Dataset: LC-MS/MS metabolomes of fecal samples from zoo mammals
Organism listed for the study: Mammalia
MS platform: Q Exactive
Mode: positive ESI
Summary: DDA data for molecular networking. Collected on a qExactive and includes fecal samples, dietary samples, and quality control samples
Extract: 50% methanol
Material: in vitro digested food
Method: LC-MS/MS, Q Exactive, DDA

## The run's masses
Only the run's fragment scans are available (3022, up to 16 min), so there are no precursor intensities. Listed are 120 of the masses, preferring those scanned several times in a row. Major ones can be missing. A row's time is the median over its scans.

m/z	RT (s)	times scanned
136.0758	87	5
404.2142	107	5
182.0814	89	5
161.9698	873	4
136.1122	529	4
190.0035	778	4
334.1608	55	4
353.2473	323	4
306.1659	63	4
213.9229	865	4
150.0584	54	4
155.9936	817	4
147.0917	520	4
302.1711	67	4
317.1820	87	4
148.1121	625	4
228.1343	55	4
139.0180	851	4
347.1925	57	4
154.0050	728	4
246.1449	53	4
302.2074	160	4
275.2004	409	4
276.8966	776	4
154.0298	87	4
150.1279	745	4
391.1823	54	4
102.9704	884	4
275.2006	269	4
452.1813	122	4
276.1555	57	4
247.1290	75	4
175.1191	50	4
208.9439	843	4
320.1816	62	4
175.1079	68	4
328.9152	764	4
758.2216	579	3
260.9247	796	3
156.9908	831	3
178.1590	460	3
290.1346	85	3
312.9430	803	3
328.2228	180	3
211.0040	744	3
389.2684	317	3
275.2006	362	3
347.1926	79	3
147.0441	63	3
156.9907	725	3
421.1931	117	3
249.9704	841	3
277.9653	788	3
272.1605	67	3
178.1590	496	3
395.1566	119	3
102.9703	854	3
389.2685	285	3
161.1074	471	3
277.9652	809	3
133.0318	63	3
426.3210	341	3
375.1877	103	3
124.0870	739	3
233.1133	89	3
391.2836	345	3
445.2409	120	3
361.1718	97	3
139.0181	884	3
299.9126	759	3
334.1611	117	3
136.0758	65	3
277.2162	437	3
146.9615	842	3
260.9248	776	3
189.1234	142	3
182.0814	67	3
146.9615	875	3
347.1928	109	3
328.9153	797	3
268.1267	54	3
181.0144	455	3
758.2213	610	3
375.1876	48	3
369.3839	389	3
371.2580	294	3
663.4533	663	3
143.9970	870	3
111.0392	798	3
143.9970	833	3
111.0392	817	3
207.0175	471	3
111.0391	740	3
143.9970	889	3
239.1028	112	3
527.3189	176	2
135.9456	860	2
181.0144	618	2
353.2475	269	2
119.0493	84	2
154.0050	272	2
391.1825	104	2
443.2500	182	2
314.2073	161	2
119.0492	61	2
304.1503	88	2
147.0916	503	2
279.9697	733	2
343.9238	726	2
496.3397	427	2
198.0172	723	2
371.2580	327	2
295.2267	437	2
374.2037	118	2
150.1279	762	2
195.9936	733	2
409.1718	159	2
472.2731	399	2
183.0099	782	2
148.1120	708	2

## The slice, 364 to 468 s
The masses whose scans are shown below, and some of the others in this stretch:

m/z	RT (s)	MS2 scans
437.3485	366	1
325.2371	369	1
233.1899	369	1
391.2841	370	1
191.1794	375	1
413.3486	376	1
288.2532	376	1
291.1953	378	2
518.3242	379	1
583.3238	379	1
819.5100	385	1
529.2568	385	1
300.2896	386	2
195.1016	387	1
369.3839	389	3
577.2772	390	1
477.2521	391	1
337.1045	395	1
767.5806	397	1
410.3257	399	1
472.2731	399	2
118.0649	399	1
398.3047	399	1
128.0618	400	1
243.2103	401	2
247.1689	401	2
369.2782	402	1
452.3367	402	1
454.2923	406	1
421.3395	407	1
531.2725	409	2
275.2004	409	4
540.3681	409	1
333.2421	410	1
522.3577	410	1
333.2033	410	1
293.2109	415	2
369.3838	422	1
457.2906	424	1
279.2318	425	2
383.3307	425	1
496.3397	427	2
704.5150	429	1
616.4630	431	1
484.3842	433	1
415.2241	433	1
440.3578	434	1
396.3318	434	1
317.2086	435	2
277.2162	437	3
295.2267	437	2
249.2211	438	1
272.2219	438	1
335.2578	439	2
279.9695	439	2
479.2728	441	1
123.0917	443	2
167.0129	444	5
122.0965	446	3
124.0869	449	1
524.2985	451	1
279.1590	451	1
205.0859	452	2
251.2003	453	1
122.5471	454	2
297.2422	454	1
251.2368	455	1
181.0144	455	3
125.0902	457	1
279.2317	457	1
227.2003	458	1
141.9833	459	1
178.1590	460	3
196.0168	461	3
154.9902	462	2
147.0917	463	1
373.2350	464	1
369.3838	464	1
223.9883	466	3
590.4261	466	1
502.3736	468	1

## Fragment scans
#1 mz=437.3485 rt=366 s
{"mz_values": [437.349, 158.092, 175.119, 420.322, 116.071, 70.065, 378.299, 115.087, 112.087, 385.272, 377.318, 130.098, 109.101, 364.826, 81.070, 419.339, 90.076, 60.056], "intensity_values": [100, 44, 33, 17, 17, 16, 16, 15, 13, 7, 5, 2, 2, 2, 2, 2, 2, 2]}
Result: Ion C24H45N4O3+, likely [M+H]+ of C24H44N4O3; structure open. (p = 0.97). Class: Carboxylic acids and derivatives.
Peak formulas, by exact mass:
- 70.065 C4H8N+
- 81.070 C6H9+
- 109.101 C8H13+
- 112.087 C5H10N3+
- 115.087 C5H11N2O+
- 116.071 C5H10NO2+
- 130.098 C5H12N3O+
- 158.092 C6H12N3O2+
- 175.119 C6H15N4O2+
- 378.299 C21H38N4O2+•
- 419.339 C24H43N4O2+ (loss of H2O)
- 420.322 C24H42N3O3+ (loss of NH3)
- 437.349 C24H45N4O3+ (precursor)

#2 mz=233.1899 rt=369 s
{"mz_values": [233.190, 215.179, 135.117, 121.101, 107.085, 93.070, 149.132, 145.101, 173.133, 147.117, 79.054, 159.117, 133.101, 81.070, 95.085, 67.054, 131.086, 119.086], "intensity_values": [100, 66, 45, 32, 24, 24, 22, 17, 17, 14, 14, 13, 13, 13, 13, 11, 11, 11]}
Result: Ion formula C16H25O+; adduct and structure open. (p = 1.00).
Peak formulas, by exact mass:
- 67.054 C5H7+
- 79.054 C6H7+
- 81.070 C6H9+
- 93.070 C7H9+
- 95.085 C7H11+
- 107.085 C8H11+
- 119.086 C9H11+
- 121.101 C9H13+
- 131.086 C10H11+
- 133.101 C10H13+
- 135.117 C10H15+ (loss of C6H10O)
- 145.101 C11H13+ (loss of C5H12O)
- 147.117 C11H15+ (loss of C5H10O)
- 149.132 C11H17+ (loss of C5H8O)
- 159.117 C12H15+ (loss of C4H10O)
- 173.133 C13H17+ (loss of C3H8O)
- 215.179 C16H23+ (loss of H2O)
- 233.190 C16H25O+ (precursor)

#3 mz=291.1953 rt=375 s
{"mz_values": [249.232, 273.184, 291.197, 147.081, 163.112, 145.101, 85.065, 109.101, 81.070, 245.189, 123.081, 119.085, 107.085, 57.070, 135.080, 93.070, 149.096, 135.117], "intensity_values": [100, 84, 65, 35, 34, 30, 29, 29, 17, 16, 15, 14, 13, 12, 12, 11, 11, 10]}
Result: Ion formula C18H27O3+; adduct and structure open. (p = 0.99).
Peak formulas, by exact mass:
- 57.070 C4H9+
- 81.070 C6H9+
- 85.065 C5H9O+
- 93.070 C7H9+
- 107.085 C8H11+
- 109.101 C8H13+
- 119.085 C9H11+
- 123.081 C8H11O+
- 135.080 C9H11O+
- 135.117 C10H15+
- 145.101 C11H13+
- 147.081 C10H11O+
- 149.096 C10H13O+
- 163.112 C11H15O+
- 245.189 C17H25O+ (loss of CH2O2)
- 273.184 C18H25O2+ (loss of H2O)
- 291.197 C18H27O3+ (precursor)

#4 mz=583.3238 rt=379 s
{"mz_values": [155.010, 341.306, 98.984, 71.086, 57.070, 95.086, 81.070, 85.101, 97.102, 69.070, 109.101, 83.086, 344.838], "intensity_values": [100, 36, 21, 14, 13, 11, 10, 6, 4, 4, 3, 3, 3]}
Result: [M+H-H2O]+ of LPI 18:0, C27H53O12P. (p = 0.91).
Peak formulas, by exact mass:
- 57.070 C4H9+
- 69.070 C5H9+
- 71.086 C5H11+
- 81.070 C6H9+
- 85.101 C6H13+
- 95.086 C7H11+
- 97.102 C7H13+
- 98.984 H4O4P+
- 155.010 C3H8O5P+
- 341.306 C21H41O3+

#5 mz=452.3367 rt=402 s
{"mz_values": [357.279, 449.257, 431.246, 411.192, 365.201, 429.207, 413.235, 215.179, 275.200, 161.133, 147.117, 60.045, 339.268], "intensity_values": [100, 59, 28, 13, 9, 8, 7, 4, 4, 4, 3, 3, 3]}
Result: Ion C26H46NO5+, likely [M+NH4]+ of C26H42O5; structure open. Much of the strong signal is not assigned to this ion.

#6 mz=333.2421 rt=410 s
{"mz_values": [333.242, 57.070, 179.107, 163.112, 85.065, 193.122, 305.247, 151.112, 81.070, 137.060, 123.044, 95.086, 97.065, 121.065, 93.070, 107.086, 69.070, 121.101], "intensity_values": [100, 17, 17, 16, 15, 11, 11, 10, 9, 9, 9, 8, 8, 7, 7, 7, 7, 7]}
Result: Ion formula C21H33O3+; adduct and structure open. (p = 0.99).
Peak formulas, by exact mass:
- 57.070 C4H9+
- 69.070 C5H9+
- 81.070 C6H9+
- 85.065 C5H9O+
- 93.070 C7H9+
- 95.086 C7H11+
- 97.065 C6H9O+
- 107.086 C8H11+
- 121.065 C8H9O+
- 121.101 C9H13+
- 123.044 C7H7O2+
- 137.060 C8H9O2+
- 151.112 C10H15O+
- 163.112 C11H15O+
- 179.107 C11H15O2+
- 193.122 C12H17O2+
- 305.247 C20H33O2+ (loss of CO)
- 333.242 C21H33O3+ (precursor)

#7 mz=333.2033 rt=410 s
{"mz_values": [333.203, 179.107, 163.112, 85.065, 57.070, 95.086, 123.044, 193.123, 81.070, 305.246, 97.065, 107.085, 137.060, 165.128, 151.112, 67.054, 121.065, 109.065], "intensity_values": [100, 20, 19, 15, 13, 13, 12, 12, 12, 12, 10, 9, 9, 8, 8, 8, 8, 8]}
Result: Ion formula C18H30NaO4+; adduct and structure open. This ion alone may not settle the call. (p = 0.95).
Peak formulas, by exact mass:
- 57.070 C4H9+
- 67.054 C5H7+
- 81.070 C6H9+
- 85.065 C5H9O+
- 95.086 C7H11+
- 97.065 C6H9O+
- 107.085 C8H11+
- 109.065 C7H9O+
- 121.065 C8H9O+
- 123.044 C7H7O2+
- 137.060 C8H9O2+
- 151.112 C10H15O+
- 163.112 C11H15O+
- 165.128 C11H17O+
- 179.107 C11H15O2+
- 193.123 C12H17O2+
- 333.203 C18H30NaO4+ (precursor)

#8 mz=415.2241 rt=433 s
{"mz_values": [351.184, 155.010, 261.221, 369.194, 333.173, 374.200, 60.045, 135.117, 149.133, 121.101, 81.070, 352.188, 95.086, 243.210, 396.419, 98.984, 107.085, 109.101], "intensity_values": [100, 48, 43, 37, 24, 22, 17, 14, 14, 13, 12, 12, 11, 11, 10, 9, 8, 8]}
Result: Ion formula C21H36O6P+; adduct and structure open. This ion alone may not settle the call. Much of the strong signal is not assigned to this ion.

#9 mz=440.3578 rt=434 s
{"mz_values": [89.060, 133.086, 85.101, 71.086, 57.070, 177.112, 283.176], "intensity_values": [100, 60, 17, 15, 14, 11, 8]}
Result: [M+NH4]+ of C22H46O7; a weak lead is CCCCCCCCCCOCCOCCOCCOCCOCCOCCO or something close to it. (p = 0.63). Class: Organooxygen compounds.
Peak formulas, by exact mass:
- 57.070 C4H9+
- 71.086 C5H11+
- 85.101 C6H13+
- 89.060 C4H9O2+
- 133.086 C6H13O3+
- 177.112 C8H17O4+
- 283.176 C12H27O7+

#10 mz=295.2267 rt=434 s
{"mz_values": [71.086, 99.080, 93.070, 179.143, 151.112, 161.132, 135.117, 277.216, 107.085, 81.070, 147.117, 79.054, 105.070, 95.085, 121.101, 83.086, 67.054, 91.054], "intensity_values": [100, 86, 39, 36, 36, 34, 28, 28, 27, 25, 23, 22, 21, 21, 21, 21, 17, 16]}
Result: Ion C18H31O3+, likely [M+H]+ of C18H30O3; structure open. (p = 0.94). Class: Fatty Acyls.
Peak formulas, by exact mass:
- 67.054 C5H7+
- 71.086 C5H11+
- 79.054 C6H7+
- 81.070 C6H9+
- 83.086 C6H11+
- 91.054 C7H7+
- 93.070 C7H9+
- 95.085 C7H11+
- 99.080 C6H11O+
- 105.070 C8H9+
- 107.085 C8H11+
- 121.101 C9H13+
- 135.117 C10H15+
- 147.117 C11H15+
- 151.112 C10H15O+
- 161.132 C12H17+
- 179.143 C12H19O+
- 277.216 C18H29O2+ (loss of H2O)

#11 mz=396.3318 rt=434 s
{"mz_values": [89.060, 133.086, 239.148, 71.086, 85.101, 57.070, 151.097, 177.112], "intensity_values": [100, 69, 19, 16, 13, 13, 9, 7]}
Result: [M+NH4]+ of C20H42O6; a weak lead is 2-[2-[2-[2-(2-decoxyethoxy)ethoxy]ethoxy]ethoxy]ethanol, CCCCCCCCCCOCCOCCOCCOCCOCCO or something close to it. (p = 0.51). Class: Organooxygen compounds.
Peak formulas, by exact mass:
- 57.070 C4H9+
- 71.086 C5H11+
- 85.101 C6H13+
- 89.060 C4H9O2+
- 133.086 C6H13O3+
- 151.097 C6H15O4+
- 177.112 C8H17O4+
- 239.148 C10H23O6+

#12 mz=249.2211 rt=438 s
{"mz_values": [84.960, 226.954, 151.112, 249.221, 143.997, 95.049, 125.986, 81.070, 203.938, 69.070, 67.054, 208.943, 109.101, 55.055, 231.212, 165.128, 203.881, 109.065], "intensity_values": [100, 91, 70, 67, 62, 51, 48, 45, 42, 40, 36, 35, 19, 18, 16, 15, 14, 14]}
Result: Best ion formula, uncertain: C17H29O+.

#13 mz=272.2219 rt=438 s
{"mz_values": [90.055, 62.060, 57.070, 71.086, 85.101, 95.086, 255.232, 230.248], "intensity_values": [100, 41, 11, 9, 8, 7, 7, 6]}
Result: Ion C15H30NO3+, likely [M+H]+ of C15H29NO3; structure open. (p = 0.98). Class: Carboxylic acids and derivatives.
Peak formulas, by exact mass:
- 57.070 C4H9+
- 62.060 C2H8NO+
- 71.086 C5H11+
- 85.101 C6H13+
- 90.055 C3H8NO2+
- 95.086 C7H11+
Candidates for C15H29NO3 [M+H]+, with the chance of each:
- 2-(dodecanoylamino)propanoic acid, CCCCCCCCCCCC(=O)NC(C)C(=O)O: 0.18
- N-Dodecanoyl-N-methylglycine, CCCCCCCCCCCC(=O)N(C)CC(=O)O: 0.12
- something else: 0.70

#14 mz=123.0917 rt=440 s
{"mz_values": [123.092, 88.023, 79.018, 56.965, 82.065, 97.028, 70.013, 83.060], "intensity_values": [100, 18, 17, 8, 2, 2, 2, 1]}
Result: Best ion formula, uncertain: C7H11N2+. This spectrum alone may not be enough to confirm it.

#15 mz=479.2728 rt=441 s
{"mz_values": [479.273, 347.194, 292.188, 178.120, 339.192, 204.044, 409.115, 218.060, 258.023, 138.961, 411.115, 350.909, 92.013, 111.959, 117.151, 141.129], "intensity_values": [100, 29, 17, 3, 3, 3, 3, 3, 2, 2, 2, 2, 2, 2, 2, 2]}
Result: Ion C23H40N2NaO7+, likely [M+Na]+ of C23H40N2O7; structure open. (p = 0.77).
Peak formulas, by exact mass:
- 178.120 C9H17NNaO+
- 218.060 C15H8NO+
- 292.188 C15H27NNaO3+
- 347.194 C17H28N2NaO4+
- 479.273 C23H40N2NaO7+ (precursor)

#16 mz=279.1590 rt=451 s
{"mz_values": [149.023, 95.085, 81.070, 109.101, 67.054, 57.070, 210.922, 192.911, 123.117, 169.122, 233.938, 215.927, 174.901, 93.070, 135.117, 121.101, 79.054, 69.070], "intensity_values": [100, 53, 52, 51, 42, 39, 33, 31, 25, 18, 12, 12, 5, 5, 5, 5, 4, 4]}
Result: [M+H]+ of C16H22O4; a weak lead is Dibutyl phthalate, CCCCOC(=O)c1ccccc1C(=O)OCCCC or something close to it. (p = 0.64). Class: Benzene and substituted derivatives.
Peak formulas, by exact mass:
- 57.070 C4H9+
- 67.054 C5H7+
- 69.070 C5H9+
- 79.054 C6H7+
- 81.070 C6H9+
- 93.070 C7H9+
- 95.085 C7H11+
- 109.101 C8H13+
- 121.101 C9H13+
- 123.117 C9H15+
- 135.117 C10H15+
- 149.023 C8H5O3+
- 169.122 C10H17O2+

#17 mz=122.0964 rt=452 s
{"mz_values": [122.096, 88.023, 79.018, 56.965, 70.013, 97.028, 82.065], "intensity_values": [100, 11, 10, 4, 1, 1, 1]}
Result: Best ion formula, uncertain: C8H12N+. This spectrum alone may not be enough to confirm it.

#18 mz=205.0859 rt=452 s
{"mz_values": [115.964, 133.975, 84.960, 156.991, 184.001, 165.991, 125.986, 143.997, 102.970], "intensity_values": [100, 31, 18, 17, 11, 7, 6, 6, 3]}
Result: Ion formula C12H13O3+; adduct and structure open. This scan alone may not settle the call. Much of the strong signal is not assigned to this ion.

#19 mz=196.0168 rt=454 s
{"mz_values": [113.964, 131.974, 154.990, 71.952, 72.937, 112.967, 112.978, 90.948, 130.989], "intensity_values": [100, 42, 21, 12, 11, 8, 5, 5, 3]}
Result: Likely inorganic or metal-containing ion. (p = 0.80)

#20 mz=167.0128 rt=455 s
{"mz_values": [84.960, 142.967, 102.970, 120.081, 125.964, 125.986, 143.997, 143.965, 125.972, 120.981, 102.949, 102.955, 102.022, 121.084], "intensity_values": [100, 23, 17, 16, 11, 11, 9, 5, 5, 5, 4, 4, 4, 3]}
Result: Likely inorganic or metal-containing ion. This scan alone may not settle the call. (p = 0.78)

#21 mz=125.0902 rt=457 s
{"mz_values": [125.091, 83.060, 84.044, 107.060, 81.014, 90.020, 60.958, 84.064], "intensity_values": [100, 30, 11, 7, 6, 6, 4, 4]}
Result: Ion C6H10N3+, likely [M+H]+ of C6H9N3; structure open. The selected precursor is its M+1 isotope peak. (p = 0.78)

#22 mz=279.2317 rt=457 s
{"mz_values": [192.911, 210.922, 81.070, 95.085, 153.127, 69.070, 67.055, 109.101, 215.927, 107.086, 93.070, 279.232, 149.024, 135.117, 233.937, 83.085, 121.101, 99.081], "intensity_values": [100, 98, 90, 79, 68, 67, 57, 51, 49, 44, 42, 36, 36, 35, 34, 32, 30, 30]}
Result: Ion formula C18H31O2+; adduct and structure open. (p = 1.00). Class: Fatty Acyls.
Peak formulas, by exact mass:
- 67.055 C5H7+
- 69.070 C5H9+
- 81.070 C6H9+
- 83.085 C6H11+
- 93.070 C7H9+
- 95.085 C7H11+
- 99.081 C6H11O+
- 107.086 C8H11+
- 109.101 C8H13+
- 121.101 C9H13+
- 135.117 C10H15+
- 153.127 C10H17O+
- 279.232 C18H31O2+ (precursor)

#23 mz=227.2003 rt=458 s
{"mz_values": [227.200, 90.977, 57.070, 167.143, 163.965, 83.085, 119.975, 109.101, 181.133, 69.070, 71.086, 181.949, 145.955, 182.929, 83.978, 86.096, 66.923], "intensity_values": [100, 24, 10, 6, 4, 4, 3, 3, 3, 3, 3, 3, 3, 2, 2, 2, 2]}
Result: Fragments with one fitting formula: 167.143 C11H19O+, 109.101 C8H13+, 83.085 C6H11+, 71.086 C5H11+, 69.070 C5H9+, 57.070 C4H9+. No formula scored well. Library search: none.

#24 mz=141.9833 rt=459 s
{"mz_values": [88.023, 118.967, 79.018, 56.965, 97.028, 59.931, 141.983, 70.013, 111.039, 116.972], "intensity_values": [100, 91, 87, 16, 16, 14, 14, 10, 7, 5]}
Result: Likely inorganic or metal-containing ion. This scan alone may not settle the call. (p = 0.78)

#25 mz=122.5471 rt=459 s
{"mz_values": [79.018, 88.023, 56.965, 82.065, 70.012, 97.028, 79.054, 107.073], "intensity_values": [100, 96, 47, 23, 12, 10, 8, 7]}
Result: No formula scored well. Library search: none.

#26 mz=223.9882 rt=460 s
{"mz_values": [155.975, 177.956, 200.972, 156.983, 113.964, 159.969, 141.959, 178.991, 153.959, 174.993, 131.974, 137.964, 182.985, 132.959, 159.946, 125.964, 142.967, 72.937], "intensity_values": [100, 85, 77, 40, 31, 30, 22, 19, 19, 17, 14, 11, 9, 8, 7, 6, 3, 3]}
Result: Likely inorganic or metal-containing ion. (p = 0.80)

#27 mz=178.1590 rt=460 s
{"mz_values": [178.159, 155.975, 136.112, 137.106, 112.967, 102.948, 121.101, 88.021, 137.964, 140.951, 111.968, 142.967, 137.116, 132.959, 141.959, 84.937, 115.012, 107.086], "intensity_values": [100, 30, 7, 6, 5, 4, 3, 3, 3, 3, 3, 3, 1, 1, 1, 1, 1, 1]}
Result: Best ion formula, uncertain: C12H20N+. This ion alone may not settle the call.

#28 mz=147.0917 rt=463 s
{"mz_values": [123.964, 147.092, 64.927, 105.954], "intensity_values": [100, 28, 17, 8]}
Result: Likely inorganic or metal-containing ion. (p = 0.80)

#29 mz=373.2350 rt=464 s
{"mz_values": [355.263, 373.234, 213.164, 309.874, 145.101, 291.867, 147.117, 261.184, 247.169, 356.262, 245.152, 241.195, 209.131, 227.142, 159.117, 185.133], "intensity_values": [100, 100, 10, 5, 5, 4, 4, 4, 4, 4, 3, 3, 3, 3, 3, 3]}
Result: Best ion formula, uncertain: C21H34NaO4+. This ion alone may not settle the call.

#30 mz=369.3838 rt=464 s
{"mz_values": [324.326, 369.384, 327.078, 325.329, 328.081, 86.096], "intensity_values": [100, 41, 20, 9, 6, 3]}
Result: [M+H]+ of C23H48N2O; probably Stearamidopropyl dimethylamine, CCCCCCCCCCCCCCCCCC(=O)NCCCN(C)C or a near isomer. (p = 0.77). Class: Fatty Acyls.
Peak formulas, by exact mass:
- 324.326 C21H42NO+ (loss of C2H7N)
- 369.384 C23H49N2O+ (precursor)

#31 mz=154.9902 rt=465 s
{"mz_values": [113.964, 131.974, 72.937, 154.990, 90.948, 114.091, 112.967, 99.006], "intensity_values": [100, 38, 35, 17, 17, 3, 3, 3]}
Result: Likely inorganic or metal-containing ion. (p = 0.80)

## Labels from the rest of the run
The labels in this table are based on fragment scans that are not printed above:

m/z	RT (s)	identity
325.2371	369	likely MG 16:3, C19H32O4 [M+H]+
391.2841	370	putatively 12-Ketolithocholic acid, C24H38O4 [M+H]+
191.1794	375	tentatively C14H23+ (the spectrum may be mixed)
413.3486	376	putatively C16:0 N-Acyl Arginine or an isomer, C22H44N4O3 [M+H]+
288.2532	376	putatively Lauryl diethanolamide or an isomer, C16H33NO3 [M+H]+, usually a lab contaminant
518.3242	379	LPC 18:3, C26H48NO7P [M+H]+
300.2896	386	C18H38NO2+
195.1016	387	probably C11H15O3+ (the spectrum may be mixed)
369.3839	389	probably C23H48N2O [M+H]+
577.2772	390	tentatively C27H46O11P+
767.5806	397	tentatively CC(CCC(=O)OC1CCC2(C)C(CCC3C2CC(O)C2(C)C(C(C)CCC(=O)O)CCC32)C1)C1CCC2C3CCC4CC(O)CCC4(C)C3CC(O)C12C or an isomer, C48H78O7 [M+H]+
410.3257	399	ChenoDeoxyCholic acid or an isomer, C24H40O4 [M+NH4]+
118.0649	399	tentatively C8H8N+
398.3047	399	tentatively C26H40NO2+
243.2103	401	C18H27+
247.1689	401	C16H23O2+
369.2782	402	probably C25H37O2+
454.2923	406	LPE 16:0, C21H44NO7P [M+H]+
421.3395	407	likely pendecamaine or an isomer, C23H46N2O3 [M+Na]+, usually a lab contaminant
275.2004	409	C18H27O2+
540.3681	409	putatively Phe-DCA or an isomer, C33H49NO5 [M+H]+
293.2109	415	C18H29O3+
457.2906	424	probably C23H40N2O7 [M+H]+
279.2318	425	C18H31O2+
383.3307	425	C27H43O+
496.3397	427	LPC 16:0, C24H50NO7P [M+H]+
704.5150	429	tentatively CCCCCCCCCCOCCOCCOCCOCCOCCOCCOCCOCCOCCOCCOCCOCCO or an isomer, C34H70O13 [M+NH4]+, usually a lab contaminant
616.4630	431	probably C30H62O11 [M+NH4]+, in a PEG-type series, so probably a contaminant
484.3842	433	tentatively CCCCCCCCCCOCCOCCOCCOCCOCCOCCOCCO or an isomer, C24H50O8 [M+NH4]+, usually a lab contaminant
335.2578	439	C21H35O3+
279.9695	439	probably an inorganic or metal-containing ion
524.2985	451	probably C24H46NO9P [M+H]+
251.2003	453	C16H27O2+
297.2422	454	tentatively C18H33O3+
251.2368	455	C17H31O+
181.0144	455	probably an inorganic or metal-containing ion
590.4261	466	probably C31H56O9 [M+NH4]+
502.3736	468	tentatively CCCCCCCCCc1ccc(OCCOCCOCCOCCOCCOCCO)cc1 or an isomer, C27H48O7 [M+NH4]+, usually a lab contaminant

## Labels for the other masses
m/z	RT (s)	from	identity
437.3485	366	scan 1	probably C24H44N4O3 [M+H]+
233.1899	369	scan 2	C16H25O+
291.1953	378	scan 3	C18H27O3+
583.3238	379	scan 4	LPI 18:0, C27H53O12P [M+H-H2O]+
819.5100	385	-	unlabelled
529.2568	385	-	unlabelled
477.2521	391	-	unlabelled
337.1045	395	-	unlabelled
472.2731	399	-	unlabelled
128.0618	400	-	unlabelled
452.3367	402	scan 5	probably C26H42O5 [M+NH4]+ (the spectrum may be mixed)
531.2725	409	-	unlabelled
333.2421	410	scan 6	C21H33O3+
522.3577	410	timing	probably [M+H-H2O]+ of the molecule that gives 540.3681 (putatively Phe-DCA or an isomer)
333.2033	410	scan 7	probably C18H30NaO4+
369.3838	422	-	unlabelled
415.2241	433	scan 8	probably C21H36O6P+ (the spectrum may be mixed)
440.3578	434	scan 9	tentatively CCCCCCCCCCOCCOCCOCCOCCOCCOCCO or an isomer, C22H46O7 [M+NH4]+, usually a lab contaminant
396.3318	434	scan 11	tentatively 2-[2-[2-[2-(2-decoxyethoxy)ethoxy]ethoxy]ethoxy]ethanol or an isomer, C20H42O6 [M+NH4]+, usually a lab contaminant
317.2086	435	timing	probably [M+Na]+ of the molecule that gives 295.2267 (C18H30O3)
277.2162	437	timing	probably [M+H-H2O]+ of the molecule that gives 295.2267 (C18H30O3)
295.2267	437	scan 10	probably C18H30O3 [M+H]+
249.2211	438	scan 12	tentatively C17H29O+
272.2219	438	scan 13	probably C15H29NO3 [M+H]+
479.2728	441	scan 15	probably C23H40N2O7 [M+Na]+
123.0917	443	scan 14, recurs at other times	tentatively C7H11N2+ (perhaps background, or a peak's tail)
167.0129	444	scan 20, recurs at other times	probably an inorganic or metal-containing ion (perhaps background, or a peak's tail)
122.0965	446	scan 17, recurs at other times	tentatively C8H12N+ (perhaps background, or a peak's tail)
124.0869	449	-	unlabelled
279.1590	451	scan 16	tentatively Dibutyl phthalate or an isomer, C16H22O4 [M+H]+, usually a lab contaminant
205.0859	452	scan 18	probably C12H13O3+ (the spectrum may be mixed)
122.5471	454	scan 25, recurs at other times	unlabelled (perhaps background, or a peak's tail)
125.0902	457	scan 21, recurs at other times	perhaps an isotope peak of C6H10N3+ (perhaps background, or a peak's tail)
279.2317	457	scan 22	C18H31O2+
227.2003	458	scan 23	unlabelled
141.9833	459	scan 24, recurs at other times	probably an inorganic or metal-containing ion (perhaps background, or a peak's tail)
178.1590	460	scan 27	tentatively C12H20N+
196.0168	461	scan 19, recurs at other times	probably an inorganic or metal-containing ion (perhaps background, or a peak's tail)
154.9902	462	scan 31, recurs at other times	probably an inorganic or metal-containing ion (perhaps background, or a peak's tail)
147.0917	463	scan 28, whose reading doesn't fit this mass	unlabelled
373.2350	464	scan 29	tentatively C21H34NaO4+
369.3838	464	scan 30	likely Stearamidopropyl dimethylamine or an isomer, C23H48N2O [M+H]+, usually a lab contaminant
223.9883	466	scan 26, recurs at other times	probably an inorganic or metal-containing ion (perhaps background, or a peak's tail)

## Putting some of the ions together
- At 409 s, 2 masses probably come from one molecule, putatively Phe-DCA or an isomer (C33H49NO5): 540.3681 [M+H]+ and 522.3577 [M+H-H2O]+.
- At 437 s, 3 masses probably come from one molecule, C18H30O3: 295.2267 [M+H]+, 317.2086 [M+Na]+ and 277.2162 [M+H-H2O]+.